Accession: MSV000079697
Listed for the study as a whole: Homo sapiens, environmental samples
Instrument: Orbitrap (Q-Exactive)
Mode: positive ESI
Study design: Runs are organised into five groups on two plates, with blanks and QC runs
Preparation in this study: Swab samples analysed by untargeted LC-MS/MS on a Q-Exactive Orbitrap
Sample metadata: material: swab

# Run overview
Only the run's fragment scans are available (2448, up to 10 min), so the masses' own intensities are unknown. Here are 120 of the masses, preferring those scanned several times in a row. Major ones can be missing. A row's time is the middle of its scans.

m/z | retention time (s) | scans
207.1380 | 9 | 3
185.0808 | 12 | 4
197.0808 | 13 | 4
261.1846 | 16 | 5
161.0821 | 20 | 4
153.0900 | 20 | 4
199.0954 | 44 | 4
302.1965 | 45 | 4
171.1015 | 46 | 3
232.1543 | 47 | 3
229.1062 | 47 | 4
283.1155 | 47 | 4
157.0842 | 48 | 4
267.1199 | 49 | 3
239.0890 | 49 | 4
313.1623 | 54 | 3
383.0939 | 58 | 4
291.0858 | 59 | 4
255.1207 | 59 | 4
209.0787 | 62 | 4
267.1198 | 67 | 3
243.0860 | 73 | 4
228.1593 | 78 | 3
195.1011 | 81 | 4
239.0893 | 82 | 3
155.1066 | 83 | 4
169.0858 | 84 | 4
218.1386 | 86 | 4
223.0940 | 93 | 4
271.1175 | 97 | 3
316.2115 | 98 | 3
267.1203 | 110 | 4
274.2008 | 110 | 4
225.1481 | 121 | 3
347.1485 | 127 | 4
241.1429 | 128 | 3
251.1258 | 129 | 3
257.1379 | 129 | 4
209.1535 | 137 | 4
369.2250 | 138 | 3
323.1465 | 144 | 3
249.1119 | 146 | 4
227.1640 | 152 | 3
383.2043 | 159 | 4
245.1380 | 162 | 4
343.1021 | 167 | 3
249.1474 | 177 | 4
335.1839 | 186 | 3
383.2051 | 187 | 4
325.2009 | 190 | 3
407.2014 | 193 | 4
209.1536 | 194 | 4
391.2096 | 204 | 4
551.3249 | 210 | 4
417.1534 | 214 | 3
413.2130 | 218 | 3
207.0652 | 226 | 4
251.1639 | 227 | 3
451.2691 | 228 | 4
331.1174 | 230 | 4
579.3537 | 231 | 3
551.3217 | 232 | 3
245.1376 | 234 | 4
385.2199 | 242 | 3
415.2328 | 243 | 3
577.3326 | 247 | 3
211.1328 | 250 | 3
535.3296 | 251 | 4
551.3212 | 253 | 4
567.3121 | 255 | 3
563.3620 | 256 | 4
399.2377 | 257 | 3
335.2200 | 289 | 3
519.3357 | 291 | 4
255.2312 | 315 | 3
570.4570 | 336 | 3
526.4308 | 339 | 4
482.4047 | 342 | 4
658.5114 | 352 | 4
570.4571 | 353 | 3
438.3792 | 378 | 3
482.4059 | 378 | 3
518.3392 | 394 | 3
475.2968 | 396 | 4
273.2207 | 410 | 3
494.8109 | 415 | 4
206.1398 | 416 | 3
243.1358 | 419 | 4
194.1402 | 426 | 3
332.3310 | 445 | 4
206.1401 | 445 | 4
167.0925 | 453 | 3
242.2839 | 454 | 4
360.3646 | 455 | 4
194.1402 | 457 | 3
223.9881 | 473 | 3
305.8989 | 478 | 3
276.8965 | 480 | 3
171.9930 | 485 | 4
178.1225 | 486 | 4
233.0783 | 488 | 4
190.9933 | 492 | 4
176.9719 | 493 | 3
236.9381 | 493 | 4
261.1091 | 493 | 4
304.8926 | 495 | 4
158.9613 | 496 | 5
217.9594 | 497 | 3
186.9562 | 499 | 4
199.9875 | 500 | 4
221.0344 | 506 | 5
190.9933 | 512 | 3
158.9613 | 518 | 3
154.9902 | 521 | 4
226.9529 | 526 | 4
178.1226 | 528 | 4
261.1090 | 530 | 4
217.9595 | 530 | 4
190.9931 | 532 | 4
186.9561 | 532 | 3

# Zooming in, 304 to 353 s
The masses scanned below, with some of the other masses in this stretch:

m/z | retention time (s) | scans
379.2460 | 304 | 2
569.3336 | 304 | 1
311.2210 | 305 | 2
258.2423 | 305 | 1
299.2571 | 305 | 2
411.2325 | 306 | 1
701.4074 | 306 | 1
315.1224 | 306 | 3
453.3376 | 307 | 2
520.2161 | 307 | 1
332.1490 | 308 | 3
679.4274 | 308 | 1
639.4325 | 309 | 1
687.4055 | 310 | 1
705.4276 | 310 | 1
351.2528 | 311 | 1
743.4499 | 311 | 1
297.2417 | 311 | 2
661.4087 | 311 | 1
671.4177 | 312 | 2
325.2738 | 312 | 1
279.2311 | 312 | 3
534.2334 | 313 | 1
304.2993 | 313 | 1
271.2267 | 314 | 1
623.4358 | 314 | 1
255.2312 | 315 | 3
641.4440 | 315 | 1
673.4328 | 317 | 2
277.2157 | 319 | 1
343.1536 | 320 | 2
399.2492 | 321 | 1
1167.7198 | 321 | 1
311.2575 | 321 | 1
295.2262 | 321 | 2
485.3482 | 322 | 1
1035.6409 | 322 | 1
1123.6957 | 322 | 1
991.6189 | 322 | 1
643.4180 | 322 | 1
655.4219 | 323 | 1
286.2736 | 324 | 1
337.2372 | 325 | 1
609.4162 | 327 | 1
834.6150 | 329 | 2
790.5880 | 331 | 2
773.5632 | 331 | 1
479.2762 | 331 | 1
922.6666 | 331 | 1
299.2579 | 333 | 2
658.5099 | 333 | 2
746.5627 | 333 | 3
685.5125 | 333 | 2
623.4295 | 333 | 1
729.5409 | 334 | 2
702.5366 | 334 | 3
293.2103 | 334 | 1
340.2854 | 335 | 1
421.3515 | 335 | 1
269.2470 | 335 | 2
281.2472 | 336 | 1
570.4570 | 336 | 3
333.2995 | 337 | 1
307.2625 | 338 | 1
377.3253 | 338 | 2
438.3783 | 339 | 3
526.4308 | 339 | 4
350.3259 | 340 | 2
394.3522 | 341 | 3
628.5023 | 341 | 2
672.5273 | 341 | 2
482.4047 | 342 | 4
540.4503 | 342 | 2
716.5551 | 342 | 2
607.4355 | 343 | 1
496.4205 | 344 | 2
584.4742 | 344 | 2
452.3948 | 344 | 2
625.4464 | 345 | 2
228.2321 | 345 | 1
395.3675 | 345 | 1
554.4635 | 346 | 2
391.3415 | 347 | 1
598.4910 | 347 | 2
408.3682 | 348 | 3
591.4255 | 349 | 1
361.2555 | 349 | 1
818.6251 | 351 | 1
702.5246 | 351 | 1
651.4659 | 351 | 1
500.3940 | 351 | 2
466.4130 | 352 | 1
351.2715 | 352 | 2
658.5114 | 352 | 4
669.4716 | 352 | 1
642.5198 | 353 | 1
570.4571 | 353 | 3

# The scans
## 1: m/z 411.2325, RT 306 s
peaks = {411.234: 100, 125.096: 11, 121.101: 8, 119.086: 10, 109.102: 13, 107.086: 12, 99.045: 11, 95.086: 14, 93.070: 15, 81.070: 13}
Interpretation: Ranked ion formulas (unconfirmed): C29H31O2+ 0.52. Assuming C29H31O2+: assigned product ions: 119.086 C9H11+, 109.102 C8H13+, 107.086 C8H11+, 99.045 C5H7O2+, 95.086 C7H11+, 93.070 C7H9+, 81.070 C6H9+.

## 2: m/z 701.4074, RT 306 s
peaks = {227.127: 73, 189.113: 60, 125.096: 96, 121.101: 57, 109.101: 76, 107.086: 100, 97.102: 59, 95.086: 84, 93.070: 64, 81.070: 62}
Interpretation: Likely formula C36H60O13 ([M+H]+, ion C36H61O13+). Confidence 0.71.
Peak assignments: 189.113 C9H17O4+; 109.101 C8H13+; 107.086 C8H11+; 97.102 C7H13+; 95.086 C7H11+; 93.070 C7H9+; 81.070 C6H9+

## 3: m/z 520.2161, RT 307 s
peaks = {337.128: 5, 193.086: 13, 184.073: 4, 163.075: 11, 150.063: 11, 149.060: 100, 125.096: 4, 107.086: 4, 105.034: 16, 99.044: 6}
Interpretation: Likely formula C26H30O10 ([M+NH4]+, ion C26H34NO10+). Confidence 0.88. Likely class: Benzene and substituted derivatives. A better scan would help confirm this.
Peak assignments: 337.128 C17H21O7+; 193.086 C11H13O3+; 163.075 C10H11O2+; 149.060 C9H9O2+; 107.086 C8H11+; 105.034 C7H5O+; 99.044 C5H7O2+
Chance of each structure for C26H30O10 [M+NH4]+: O=C(CCC(=O)OCCOCCOC(=O)c1ccccc1)OCCOCCOC(=O)c1ccccc1 (in silico) (0.19); other (0.81)

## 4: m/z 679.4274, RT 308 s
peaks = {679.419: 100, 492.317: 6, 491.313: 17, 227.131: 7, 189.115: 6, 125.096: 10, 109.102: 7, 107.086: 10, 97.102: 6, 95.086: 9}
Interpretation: Fragments with one fitting formula: 109.102 C8H13+, 107.086 C8H11+, 97.102 C7H13+, 95.086 C7H11+.

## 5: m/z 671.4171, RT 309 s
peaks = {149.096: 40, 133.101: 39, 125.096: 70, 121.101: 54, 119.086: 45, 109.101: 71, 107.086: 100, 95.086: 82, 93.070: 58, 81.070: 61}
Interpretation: Fragments with one fitting formula: 119.086 C9H11+, 109.101 C8H13+, 107.086 C8H11+, 95.086 C7H11+, 93.070 C7H9+, 81.070 C6H9+.

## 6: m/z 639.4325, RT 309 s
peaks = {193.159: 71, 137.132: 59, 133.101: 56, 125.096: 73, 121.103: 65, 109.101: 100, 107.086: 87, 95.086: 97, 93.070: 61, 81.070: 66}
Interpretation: Fragments with one fitting formula: 137.132 C10H17+, 109.101 C8H13+, 107.086 C8H11+, 95.086 C7H11+, 93.070 C7H9+, 81.070 C6H9+.

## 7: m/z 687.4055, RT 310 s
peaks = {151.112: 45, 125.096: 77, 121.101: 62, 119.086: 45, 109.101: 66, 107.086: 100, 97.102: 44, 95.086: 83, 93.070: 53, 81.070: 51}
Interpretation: Ranked ion formulas (unconfirmed): C34H59N2O12+ 0.16. Fragments with one fitting formula: 151.112 C10H15O+, 119.086 C9H11+, 109.101 C8H13+, 107.086 C8H11+, 97.102 C7H13+, 95.086 C7H11+, 93.070 C7H9+, 81.070 C6H9+.

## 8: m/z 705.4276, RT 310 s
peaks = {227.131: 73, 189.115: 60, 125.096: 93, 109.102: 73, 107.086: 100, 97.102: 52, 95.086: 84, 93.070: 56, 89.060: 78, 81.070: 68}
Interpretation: Fragments with one fitting formula: 109.102 C8H13+, 107.086 C8H11+, 97.102 C7H13+, 95.086 C7H11+, 93.070 C7H9+, 89.060 C4H9O2+, 81.070 C6H9+.

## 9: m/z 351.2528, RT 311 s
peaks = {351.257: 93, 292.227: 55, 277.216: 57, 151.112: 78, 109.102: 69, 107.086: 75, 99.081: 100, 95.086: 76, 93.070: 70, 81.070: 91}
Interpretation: Likely formula C21H34O4 ([M+H]+, ion C21H35O4+). Confidence 0.92.
Peak assignments: 351.257 precursor; 277.216 C18H29O2+ (C3H6O2 lost); 151.112 C10H15O+; 109.102 C8H13+; 107.086 C8H11+; 99.081 C6H11O+; 95.086 C7H11+; 93.070 C7H9+; 81.070 C6H9+

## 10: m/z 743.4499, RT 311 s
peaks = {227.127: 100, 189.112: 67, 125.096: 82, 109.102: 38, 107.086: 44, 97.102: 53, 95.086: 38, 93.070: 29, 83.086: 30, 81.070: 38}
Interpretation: Ranked ion formulas (unconfirmed): C46H63O8+ 0.41. Fragments with one fitting formula: 109.102 C8H13+, 107.086 C8H11+, 97.102 C7H13+, 95.086 C7H11+, 93.070 C7H9+, 83.086 C6H11+, 81.070 C6H9+.

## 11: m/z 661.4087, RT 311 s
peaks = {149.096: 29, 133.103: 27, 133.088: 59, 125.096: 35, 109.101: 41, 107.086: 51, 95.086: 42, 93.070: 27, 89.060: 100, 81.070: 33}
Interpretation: Fragments with one fitting formula: 109.101 C8H13+, 107.086 C8H11+, 95.086 C7H11+, 93.070 C7H9+, 89.060 C4H9O2+, 81.070 C6H9+.

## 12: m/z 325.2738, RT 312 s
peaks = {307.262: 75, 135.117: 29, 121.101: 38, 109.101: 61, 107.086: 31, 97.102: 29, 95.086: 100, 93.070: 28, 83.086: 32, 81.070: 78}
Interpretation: Ion formula C20H37O3+; adduct and structure open. Confidence 1.00.
Peak assignments: 135.117 C10H15+; 109.101 C8H13+; 107.086 C8H11+; 97.102 C7H13+; 95.086 C7H11+; 93.070 C7H9+; 83.086 C6H11+; 81.070 C6H9+

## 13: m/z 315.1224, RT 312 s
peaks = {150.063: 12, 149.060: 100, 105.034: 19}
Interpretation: Likely Diethylene glycol dibenzoate, O=C(OCCOCCOC(=O)c1ccccc1)c1ccccc1 or a close isomer (C18H18O5, [M+H]+). Confidence 0.89.
Peak assignments: 149.060 C9H9O2+; 105.034 C7H5O+
Chance of each structure for C18H18O5 [M+H]+: Diethylene glycol dibenzoate, O=C(OCCOCCOC(=O)c1ccccc1)c1ccccc1 (0.42); other (0.58)

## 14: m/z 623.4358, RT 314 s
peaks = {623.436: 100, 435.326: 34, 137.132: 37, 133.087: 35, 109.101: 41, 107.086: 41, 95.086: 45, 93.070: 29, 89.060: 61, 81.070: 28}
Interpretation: Best ion formula, uncertain: C32H63O11+. This ion alone may not settle the call. Confidence 0.60.
Peak assignments: 623.436 precursor; 137.132 C10H17+; 109.101 C8H13+; 107.086 C8H11+; 95.086 C7H11+; 93.070 C7H9+; 89.060 C4H9O2+; 81.070 C6H9+

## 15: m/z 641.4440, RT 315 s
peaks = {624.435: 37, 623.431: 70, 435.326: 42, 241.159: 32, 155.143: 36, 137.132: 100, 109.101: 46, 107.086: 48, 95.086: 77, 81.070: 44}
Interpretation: Tentatively CCCCCCCCCCCC(=O)OCCOCCOCCOCCOCCOCCOCCOCCOCCOCCO or a related isomer (C32H64O12, [M+H]+). A better scan would help confirm this. Confidence 0.51.
Peak assignments: 241.159 C17H21O+; 155.143 C10H19O+; 137.132 C10H17+; 109.101 C8H13+; 107.086 C8H11+; 95.086 C7H11+; 81.070 C6H9+

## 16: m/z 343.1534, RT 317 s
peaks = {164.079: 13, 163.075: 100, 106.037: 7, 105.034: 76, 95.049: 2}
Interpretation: Tentatively Di(propylene glycol) dibenzoate, CC(COCC(C)OC(=O)c1ccccc1)OC(=O)c1ccccc1 (C20H22O5, [M+H]+). Confidence 0.61. Likely class: Benzene and substituted derivatives.
Peak assignments: 163.075 C10H11O2+; 105.034 C7H5O+
Chance of each structure for C20H22O5 [M+H]+: Di(propylene glycol) dibenzoate, CC(COCC(C)OC(=O)c1ccccc1)OC(=O)c1ccccc1 (0.61); 2-(2-benzoyloxypropoxy)propyl benzoate, CC(COC(=O)c1ccccc1)OCC(C)OC(=O)c1ccccc1 (0.11); 3-(3-benzoyloxypropoxy)propyl benzoate, O=C(OCCCOCCCOC(=O)c1ccccc1)c1ccccc1 (0.10); 2-(1-benzoyloxypropan-2-yloxy)propyl benzoate, CC(COC(=O)c1ccccc1)OC(C)COC(=O)c1ccccc1 (0.09); other (0.09)

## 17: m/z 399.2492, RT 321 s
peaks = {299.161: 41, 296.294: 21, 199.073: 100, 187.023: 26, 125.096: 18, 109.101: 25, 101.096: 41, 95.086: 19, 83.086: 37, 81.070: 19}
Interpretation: Likely Tri(butoxyethyl)phosphate, CCCCOCCOP(=O)(OCCOCCCC)OCCOCCCC (C18H39O7P, [M+H]+). Confidence 0.84. Likely class: Organic phosphoric acids and derivatives.
Peak assignments: 299.161 C12H28O6P+ (*OP(=O)(OCCOCCCC)OCCOCCCC); 199.073 C6H16O5P+; 109.101 C8H13+; 101.096 C6H13O+ (*CCOCCCC); 95.086 C7H11+; 83.086 C6H11+; 81.070 C6H9+
Chance of each structure for C18H39O7P [M+H]+: Tri(butoxyethyl)phosphate, CCCCOCCOP(=O)(OCCOCCCC)OCCOCCCC (0.84); other (0.16)

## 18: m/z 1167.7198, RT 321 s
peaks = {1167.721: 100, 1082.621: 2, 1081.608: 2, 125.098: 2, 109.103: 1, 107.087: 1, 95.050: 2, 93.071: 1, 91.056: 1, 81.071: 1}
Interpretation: Fragments with one fitting formula: 95.050 C6H7O+.

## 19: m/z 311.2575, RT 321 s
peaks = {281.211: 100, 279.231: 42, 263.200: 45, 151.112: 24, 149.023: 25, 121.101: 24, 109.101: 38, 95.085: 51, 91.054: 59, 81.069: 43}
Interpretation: Ion formula C19H35O3+; adduct and structure open. Confidence 1.00.
Peak assignments: 281.211 C17H29O3+ (C2H6 lost); 279.231 C18H31O2+ (CH4O lost); 263.200 C17H27O2+; 151.112 C10H15O+; 109.101 C8H13+; 95.085 C7H11+; 91.054 C7H7+; 81.069 C6H9+

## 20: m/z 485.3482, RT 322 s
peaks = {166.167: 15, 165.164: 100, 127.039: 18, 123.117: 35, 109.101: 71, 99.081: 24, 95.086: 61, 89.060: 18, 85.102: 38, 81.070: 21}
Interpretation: Best ion formula, uncertain: C27H49O7+. A better scan would help confirm this. Confidence 0.73.
Peak assignments: 165.164 C12H21+; 127.039 C6H7O3+; 123.117 C9H15+; 109.101 C8H13+; 99.081 C6H11O+; 95.086 C7H11+; 85.102 C6H13+; 81.070 C6H9+
Chance of each structure for C27H48O7 [M+H]+: CCCCCCCCCc1ccc(OCCOCCOCCOCCOCCOCCO)cc1 (0.08); CCCCCCC(C)(C)c1ccc(OCCOCCOCCOCCOCCOCCO)cc1 (0.07); other (0.85)

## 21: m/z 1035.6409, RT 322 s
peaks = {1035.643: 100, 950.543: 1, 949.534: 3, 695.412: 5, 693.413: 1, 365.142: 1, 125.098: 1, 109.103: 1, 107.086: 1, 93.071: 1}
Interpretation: Fragments with one fitting formula: 107.086 C8H11+.

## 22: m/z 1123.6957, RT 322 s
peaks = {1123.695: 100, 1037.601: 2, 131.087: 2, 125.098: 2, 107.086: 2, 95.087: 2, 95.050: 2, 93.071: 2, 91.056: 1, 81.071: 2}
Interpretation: Fragments with one fitting formula: 107.086 C8H11+, 95.050 C6H7O+.

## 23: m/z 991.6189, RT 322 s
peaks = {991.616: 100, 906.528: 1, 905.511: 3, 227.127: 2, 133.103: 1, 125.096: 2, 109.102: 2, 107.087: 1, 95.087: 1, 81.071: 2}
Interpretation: Best ion formula, uncertain: C49H92NaO18+. This ion alone may not settle the call.

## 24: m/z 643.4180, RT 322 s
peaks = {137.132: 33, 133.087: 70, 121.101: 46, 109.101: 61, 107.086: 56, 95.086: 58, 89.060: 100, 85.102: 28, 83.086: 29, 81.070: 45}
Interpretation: Fragments with one fitting formula: 137.132 C10H17+, 109.101 C8H13+, 107.086 C8H11+, 95.086 C7H11+, 89.060 C4H9O2+, 85.102 C6H13+, 83.086 C6H11+, 81.070 C6H9+.

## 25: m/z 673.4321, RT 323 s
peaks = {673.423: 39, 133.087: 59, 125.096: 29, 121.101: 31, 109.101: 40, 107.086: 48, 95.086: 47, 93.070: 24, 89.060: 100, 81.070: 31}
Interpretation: Fragments with one fitting formula: 109.101 C8H13+, 107.086 C8H11+, 95.086 C7H11+, 93.070 C7H9+, 89.060 C4H9O2+, 81.070 C6H9+.

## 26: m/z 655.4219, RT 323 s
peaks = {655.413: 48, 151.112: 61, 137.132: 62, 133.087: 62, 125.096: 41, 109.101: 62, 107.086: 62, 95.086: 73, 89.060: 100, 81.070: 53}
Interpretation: Ranked ion formulas (unconfirmed): C39H59O8+ 0.55. Top candidate: [M+H]+ of C39H58O8. Assuming C39H59O8+: fragments: 151.112 C10H15O+, 137.132 C10H17+, 109.101 C8H13+, 107.086 C8H11+, 95.086 C7H11+, 81.070 C6H9+.

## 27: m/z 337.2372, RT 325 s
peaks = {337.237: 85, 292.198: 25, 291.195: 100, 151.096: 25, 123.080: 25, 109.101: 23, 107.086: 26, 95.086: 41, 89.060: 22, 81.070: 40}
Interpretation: Ion formula C20H33O4+; adduct and structure open. Confidence 1.00.
Peak assignments: 337.237 precursor; 291.195 C18H27O3+ (C2H6O lost); 151.096 C6H15O4+; 109.101 C8H13+; 107.086 C8H11+; 95.086 C7H11+; 81.070 C6H9+

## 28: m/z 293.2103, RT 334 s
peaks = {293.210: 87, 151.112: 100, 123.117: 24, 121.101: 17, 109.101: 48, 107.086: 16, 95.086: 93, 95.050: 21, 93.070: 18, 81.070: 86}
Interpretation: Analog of FA 18:3; mass difference +13.9793, +O -H2. Ion C18H29O3+, neutral C18H28O3. Probably CH2 oxidized to a carbonyl; the site is not known. The link is tentative.
Peak assignments: 293.210 precursor; 151.112 C10H15O+; 123.117 C9H15+; 109.101 C8H13+; 107.086 C8H11+; 95.086 C7H11+; 95.050 C6H7O+; 93.070 C7H9+; 81.070 C6H9+

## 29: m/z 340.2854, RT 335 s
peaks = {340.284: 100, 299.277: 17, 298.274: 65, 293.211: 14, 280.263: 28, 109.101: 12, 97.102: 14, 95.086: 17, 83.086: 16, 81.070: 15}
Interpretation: Likely formula C20H37NO3 ([M+H]+, ion C20H38NO3+). Confidence 0.77. Likely class: Fatty Acyls.
Peak assignments: 340.284 precursor; 298.274 C18H36NO2+ (C2H2O lost); 280.263 C18H34NO+ (C2H4O2 lost); 109.101 C8H13+; 97.102 C7H13+; 95.086 C7H11+; 83.086 C6H11+; 81.070 C6H9+

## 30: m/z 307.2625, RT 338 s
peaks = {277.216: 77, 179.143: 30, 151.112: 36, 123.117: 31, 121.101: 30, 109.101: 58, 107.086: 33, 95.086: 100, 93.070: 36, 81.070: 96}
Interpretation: Ion formula C20H35O2+; adduct and structure open. Confidence 1.00.
Peak assignments: 277.216 C18H29O2+ (C2H6 lost); 179.143 C12H19O+; 151.112 C10H15O+; 123.117 C9H15+; 109.101 C8H13+; 107.086 C8H11+; 95.086 C7H11+; 93.070 C7H9+; 81.070 C6H9+

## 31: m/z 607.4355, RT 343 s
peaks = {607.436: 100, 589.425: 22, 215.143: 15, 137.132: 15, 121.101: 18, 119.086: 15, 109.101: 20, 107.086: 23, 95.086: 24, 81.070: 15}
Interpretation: Best ion formula, uncertain: C39H59O5+. This ion alone may not settle the call. Confidence 0.54.
Peak assignments: 607.436 precursor; 589.425 C39H57O4+ (H2O lost); 215.143 C15H19O+; 137.132 C10H17+; 119.086 C9H11+; 109.101 C8H13+; 107.086 C8H11+; 95.086 C7H11+; 81.070 C6H9+

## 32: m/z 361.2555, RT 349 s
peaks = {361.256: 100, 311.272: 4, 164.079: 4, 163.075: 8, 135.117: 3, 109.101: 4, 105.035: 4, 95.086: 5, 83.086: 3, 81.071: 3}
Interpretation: Fragments with one fitting formula: 135.117 C10H15+, 109.101 C8H13+, 95.086 C7H11+, 83.086 C6H11+, 81.071 C6H9+.

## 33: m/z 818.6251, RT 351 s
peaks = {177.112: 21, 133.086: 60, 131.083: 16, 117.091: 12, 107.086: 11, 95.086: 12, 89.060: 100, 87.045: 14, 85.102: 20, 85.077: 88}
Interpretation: Fragments with one fitting formula: 117.091 C6H13O2+, 107.086 C8H11+, 95.086 C7H11+, 89.060 C4H9O2+, 87.045 C4H7O2+, 85.102 C6H13+, 85.077 C4H9N2+.

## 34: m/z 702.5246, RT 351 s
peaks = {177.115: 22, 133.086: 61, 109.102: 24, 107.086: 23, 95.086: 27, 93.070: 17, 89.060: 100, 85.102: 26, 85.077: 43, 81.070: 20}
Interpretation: Fragments with one fitting formula: 109.102 C8H13+, 107.086 C8H11+, 95.086 C7H11+, 93.070 C7H9+, 89.060 C4H9O2+, 85.102 C6H13+, 85.077 C4H9N2+, 81.070 C6H9+.

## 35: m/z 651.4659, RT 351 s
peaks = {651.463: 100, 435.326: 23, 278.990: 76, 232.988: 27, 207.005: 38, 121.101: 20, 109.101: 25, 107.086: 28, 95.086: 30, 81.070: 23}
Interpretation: Fragments with one fitting formula: 109.101 C8H13+, 107.086 C8H11+, 95.086 C7H11+, 81.070 C6H9+.

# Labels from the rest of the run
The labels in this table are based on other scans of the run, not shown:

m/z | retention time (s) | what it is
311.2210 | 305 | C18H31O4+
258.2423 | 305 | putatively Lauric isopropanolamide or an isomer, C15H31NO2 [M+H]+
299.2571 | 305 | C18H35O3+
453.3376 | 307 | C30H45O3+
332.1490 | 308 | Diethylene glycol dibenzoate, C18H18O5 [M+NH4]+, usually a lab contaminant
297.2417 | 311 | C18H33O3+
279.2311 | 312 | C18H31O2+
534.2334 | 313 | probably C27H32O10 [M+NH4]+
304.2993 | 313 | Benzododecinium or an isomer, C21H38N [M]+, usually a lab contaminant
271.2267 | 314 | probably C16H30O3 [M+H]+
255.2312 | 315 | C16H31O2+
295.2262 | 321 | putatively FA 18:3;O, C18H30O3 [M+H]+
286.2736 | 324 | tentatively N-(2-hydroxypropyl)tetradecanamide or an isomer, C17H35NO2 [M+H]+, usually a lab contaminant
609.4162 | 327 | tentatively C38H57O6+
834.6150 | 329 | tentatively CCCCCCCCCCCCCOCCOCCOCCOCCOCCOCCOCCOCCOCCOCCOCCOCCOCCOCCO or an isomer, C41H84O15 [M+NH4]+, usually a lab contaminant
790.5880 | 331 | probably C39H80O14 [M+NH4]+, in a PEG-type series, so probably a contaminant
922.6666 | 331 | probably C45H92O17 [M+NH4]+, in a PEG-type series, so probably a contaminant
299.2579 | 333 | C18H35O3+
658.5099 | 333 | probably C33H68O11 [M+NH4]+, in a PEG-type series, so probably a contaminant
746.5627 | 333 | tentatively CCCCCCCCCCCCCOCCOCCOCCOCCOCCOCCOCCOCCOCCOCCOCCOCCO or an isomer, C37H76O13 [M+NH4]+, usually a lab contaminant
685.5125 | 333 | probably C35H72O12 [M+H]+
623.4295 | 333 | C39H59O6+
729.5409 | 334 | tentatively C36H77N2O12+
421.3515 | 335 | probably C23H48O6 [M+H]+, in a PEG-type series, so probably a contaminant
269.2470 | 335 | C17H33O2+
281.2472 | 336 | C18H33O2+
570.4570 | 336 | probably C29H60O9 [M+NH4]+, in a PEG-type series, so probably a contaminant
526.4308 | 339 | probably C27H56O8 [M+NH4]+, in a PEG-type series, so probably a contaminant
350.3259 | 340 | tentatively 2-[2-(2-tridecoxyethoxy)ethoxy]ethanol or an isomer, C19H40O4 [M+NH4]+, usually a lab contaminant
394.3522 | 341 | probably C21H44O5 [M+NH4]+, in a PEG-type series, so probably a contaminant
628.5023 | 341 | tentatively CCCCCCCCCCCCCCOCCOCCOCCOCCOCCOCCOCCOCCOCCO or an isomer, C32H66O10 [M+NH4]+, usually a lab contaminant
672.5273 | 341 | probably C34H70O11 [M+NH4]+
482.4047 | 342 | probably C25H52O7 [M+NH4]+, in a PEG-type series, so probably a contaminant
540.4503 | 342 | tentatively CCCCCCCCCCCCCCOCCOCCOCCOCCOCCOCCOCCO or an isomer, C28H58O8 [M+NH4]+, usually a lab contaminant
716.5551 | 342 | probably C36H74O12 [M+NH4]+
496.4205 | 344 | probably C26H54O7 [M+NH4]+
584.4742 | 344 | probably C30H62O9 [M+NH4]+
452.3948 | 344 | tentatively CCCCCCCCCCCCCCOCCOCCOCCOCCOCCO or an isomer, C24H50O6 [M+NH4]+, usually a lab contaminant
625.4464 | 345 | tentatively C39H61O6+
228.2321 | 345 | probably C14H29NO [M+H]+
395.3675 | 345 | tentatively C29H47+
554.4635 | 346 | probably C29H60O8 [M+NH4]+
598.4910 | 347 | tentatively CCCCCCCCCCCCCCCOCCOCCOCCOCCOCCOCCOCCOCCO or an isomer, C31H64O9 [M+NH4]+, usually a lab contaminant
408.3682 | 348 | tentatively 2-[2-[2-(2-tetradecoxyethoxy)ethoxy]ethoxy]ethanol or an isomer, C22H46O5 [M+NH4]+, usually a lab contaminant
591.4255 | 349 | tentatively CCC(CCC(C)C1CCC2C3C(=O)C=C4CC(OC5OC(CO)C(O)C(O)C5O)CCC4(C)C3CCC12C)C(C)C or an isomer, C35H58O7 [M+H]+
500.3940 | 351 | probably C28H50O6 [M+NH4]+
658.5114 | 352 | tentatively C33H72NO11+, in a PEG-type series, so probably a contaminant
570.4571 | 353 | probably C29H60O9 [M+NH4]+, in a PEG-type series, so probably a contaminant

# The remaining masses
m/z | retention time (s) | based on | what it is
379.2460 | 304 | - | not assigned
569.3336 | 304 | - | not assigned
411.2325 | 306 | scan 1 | not assigned
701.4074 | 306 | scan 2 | probably C36H60O13 [M+H]+
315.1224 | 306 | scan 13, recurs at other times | likely Diethylene glycol dibenzoate or an isomer, C18H18O5 [M+H]+, usually a lab contaminant (perhaps background, or a peak's tail)
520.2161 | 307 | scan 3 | probably C26H30O10 [M+NH4]+
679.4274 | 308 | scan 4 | not assigned
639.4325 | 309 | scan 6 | not assigned
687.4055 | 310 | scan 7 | not assigned
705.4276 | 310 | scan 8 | not assigned
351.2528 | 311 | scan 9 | probably C21H34O4 [M+H]+
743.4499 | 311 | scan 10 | not assigned
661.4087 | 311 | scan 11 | not assigned
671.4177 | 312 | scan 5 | not assigned
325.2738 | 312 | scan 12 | C20H37O3+
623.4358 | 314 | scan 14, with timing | probably [M+H-H2O]+ of the molecule that gives 641.4440 (C32H64O12), usually a lab contaminant
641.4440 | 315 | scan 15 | tentatively CCCCCCCCCCCC(=O)OCCOCCOCCOCCOCCOCCOCCOCCOCCOCCO or an isomer, C32H64O12 [M+H]+, usually a lab contaminant
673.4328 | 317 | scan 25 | not assigned
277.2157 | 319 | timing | probably [M+H-H2O]+ of the molecule that gives 295.2262 (putatively FA 18:3;O)
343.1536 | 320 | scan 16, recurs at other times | tentatively Di(propylene glycol) dibenzoate, C20H22O5 [M+H]+, usually a lab contaminant (perhaps background, or a peak's tail)
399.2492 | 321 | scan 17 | likely Tri(butoxyethyl)phosphate, C18H39O7P [M+H]+, usually a lab contaminant
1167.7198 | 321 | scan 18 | not assigned
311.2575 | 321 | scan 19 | C19H35O3+
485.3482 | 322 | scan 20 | tentatively C27H49O7+
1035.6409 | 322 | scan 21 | not assigned
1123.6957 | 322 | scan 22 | not assigned
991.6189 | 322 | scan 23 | tentatively C49H92NaO18+
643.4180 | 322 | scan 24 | not assigned
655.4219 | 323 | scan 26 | not assigned
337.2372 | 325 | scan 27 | C20H33O4+
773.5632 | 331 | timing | probably [M+H]+ of the molecule that gives 790.5880 (C39H80O14), in a PEG-type series, so probably a contaminant
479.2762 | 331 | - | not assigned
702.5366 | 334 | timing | probably [M+NH4]+ of the molecule that gives 685.5125 (C35H72O12)
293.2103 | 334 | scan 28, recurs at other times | C18H29O3+ (perhaps background, or a peak's tail)
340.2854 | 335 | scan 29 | probably C20H37NO3 [M+H]+
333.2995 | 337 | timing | probably [M+H]+ of the molecule that gives 350.3259 (tentatively 2-[2-(2-tridecoxyethoxy)ethoxy]ethanol or an isomer), usually a lab contaminant
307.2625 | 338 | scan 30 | C20H35O2+
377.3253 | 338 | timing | probably [M+H]+ of the molecule that gives 394.3522 (C21H44O5), in a PEG-type series, so probably a contaminant
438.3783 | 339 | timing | probably [M+NH4]+ of the molecule that gives 421.3515 (C23H48O6), in a PEG-type series, so probably a contaminant
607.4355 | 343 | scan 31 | tentatively C39H59O5+
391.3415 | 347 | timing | probably [M+H]+ of the molecule that gives 408.3682 (C22H46O5), usually a lab contaminant
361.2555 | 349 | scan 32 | not assigned
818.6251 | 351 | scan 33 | not assigned
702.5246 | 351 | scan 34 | not assigned
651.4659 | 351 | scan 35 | not assigned
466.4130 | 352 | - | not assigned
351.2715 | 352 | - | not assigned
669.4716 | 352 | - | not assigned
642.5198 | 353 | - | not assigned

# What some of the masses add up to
- At 315 s, 2 masses probably come from one molecule, tentatively CCCCCCCCCCCC(=O)OCCOCCOCCOCCOCCOCCOCCOCCOCCOCCO or an isomer (C32H64O12), usually a lab contaminant: 641.4440 [M+H]+ and 623.4358 [M+H-H2O]+.
- At 321 s, 2 masses probably come from one molecule, putatively FA 18:3;O (C18H30O3): 295.2262 [M+H]+ and 277.2157 [M+H-H2O]+.
- At 331 s, 2 masses probably come from one molecule, C39H80O14, in a PEG-type series, so probably a contaminant: 790.5880 [M+NH4]+ and 773.5632 [M+H]+.
- At 333 s, 2 masses probably come from one molecule, C35H72O12: 685.5125 [M+H]+ and 702.5366 [M+NH4]+.
- At 335 s, 2 masses probably come from one molecule, C23H48O6, in a PEG-type series, so probably a contaminant: 421.3515 [M+H]+ and 438.3783 [M+NH4]+.
- At 340 s, 2 masses probably come from one molecule, tentatively 2-[2-(2-tridecoxyethoxy)ethoxy]ethanol or an isomer (C19H40O4), usually a lab contaminant: 350.3259 [M+NH4]+ and 333.2995 [M+H]+.
- At 341 s, 2 masses probably come from one molecule, C21H44O5, in a PEG-type series, so probably a contaminant: 394.3522 [M+NH4]+ and 377.3253 [M+H]+.
- At 348 s, 2 masses probably come from one molecule, tentatively 2-[2-[2-(2-tetradecoxyethoxy)ethoxy]ethoxy]ethanol or an isomer (C22H46O5), usually a lab contaminant: 408.3682 [M+NH4]+ and 391.3415 [M+H]+.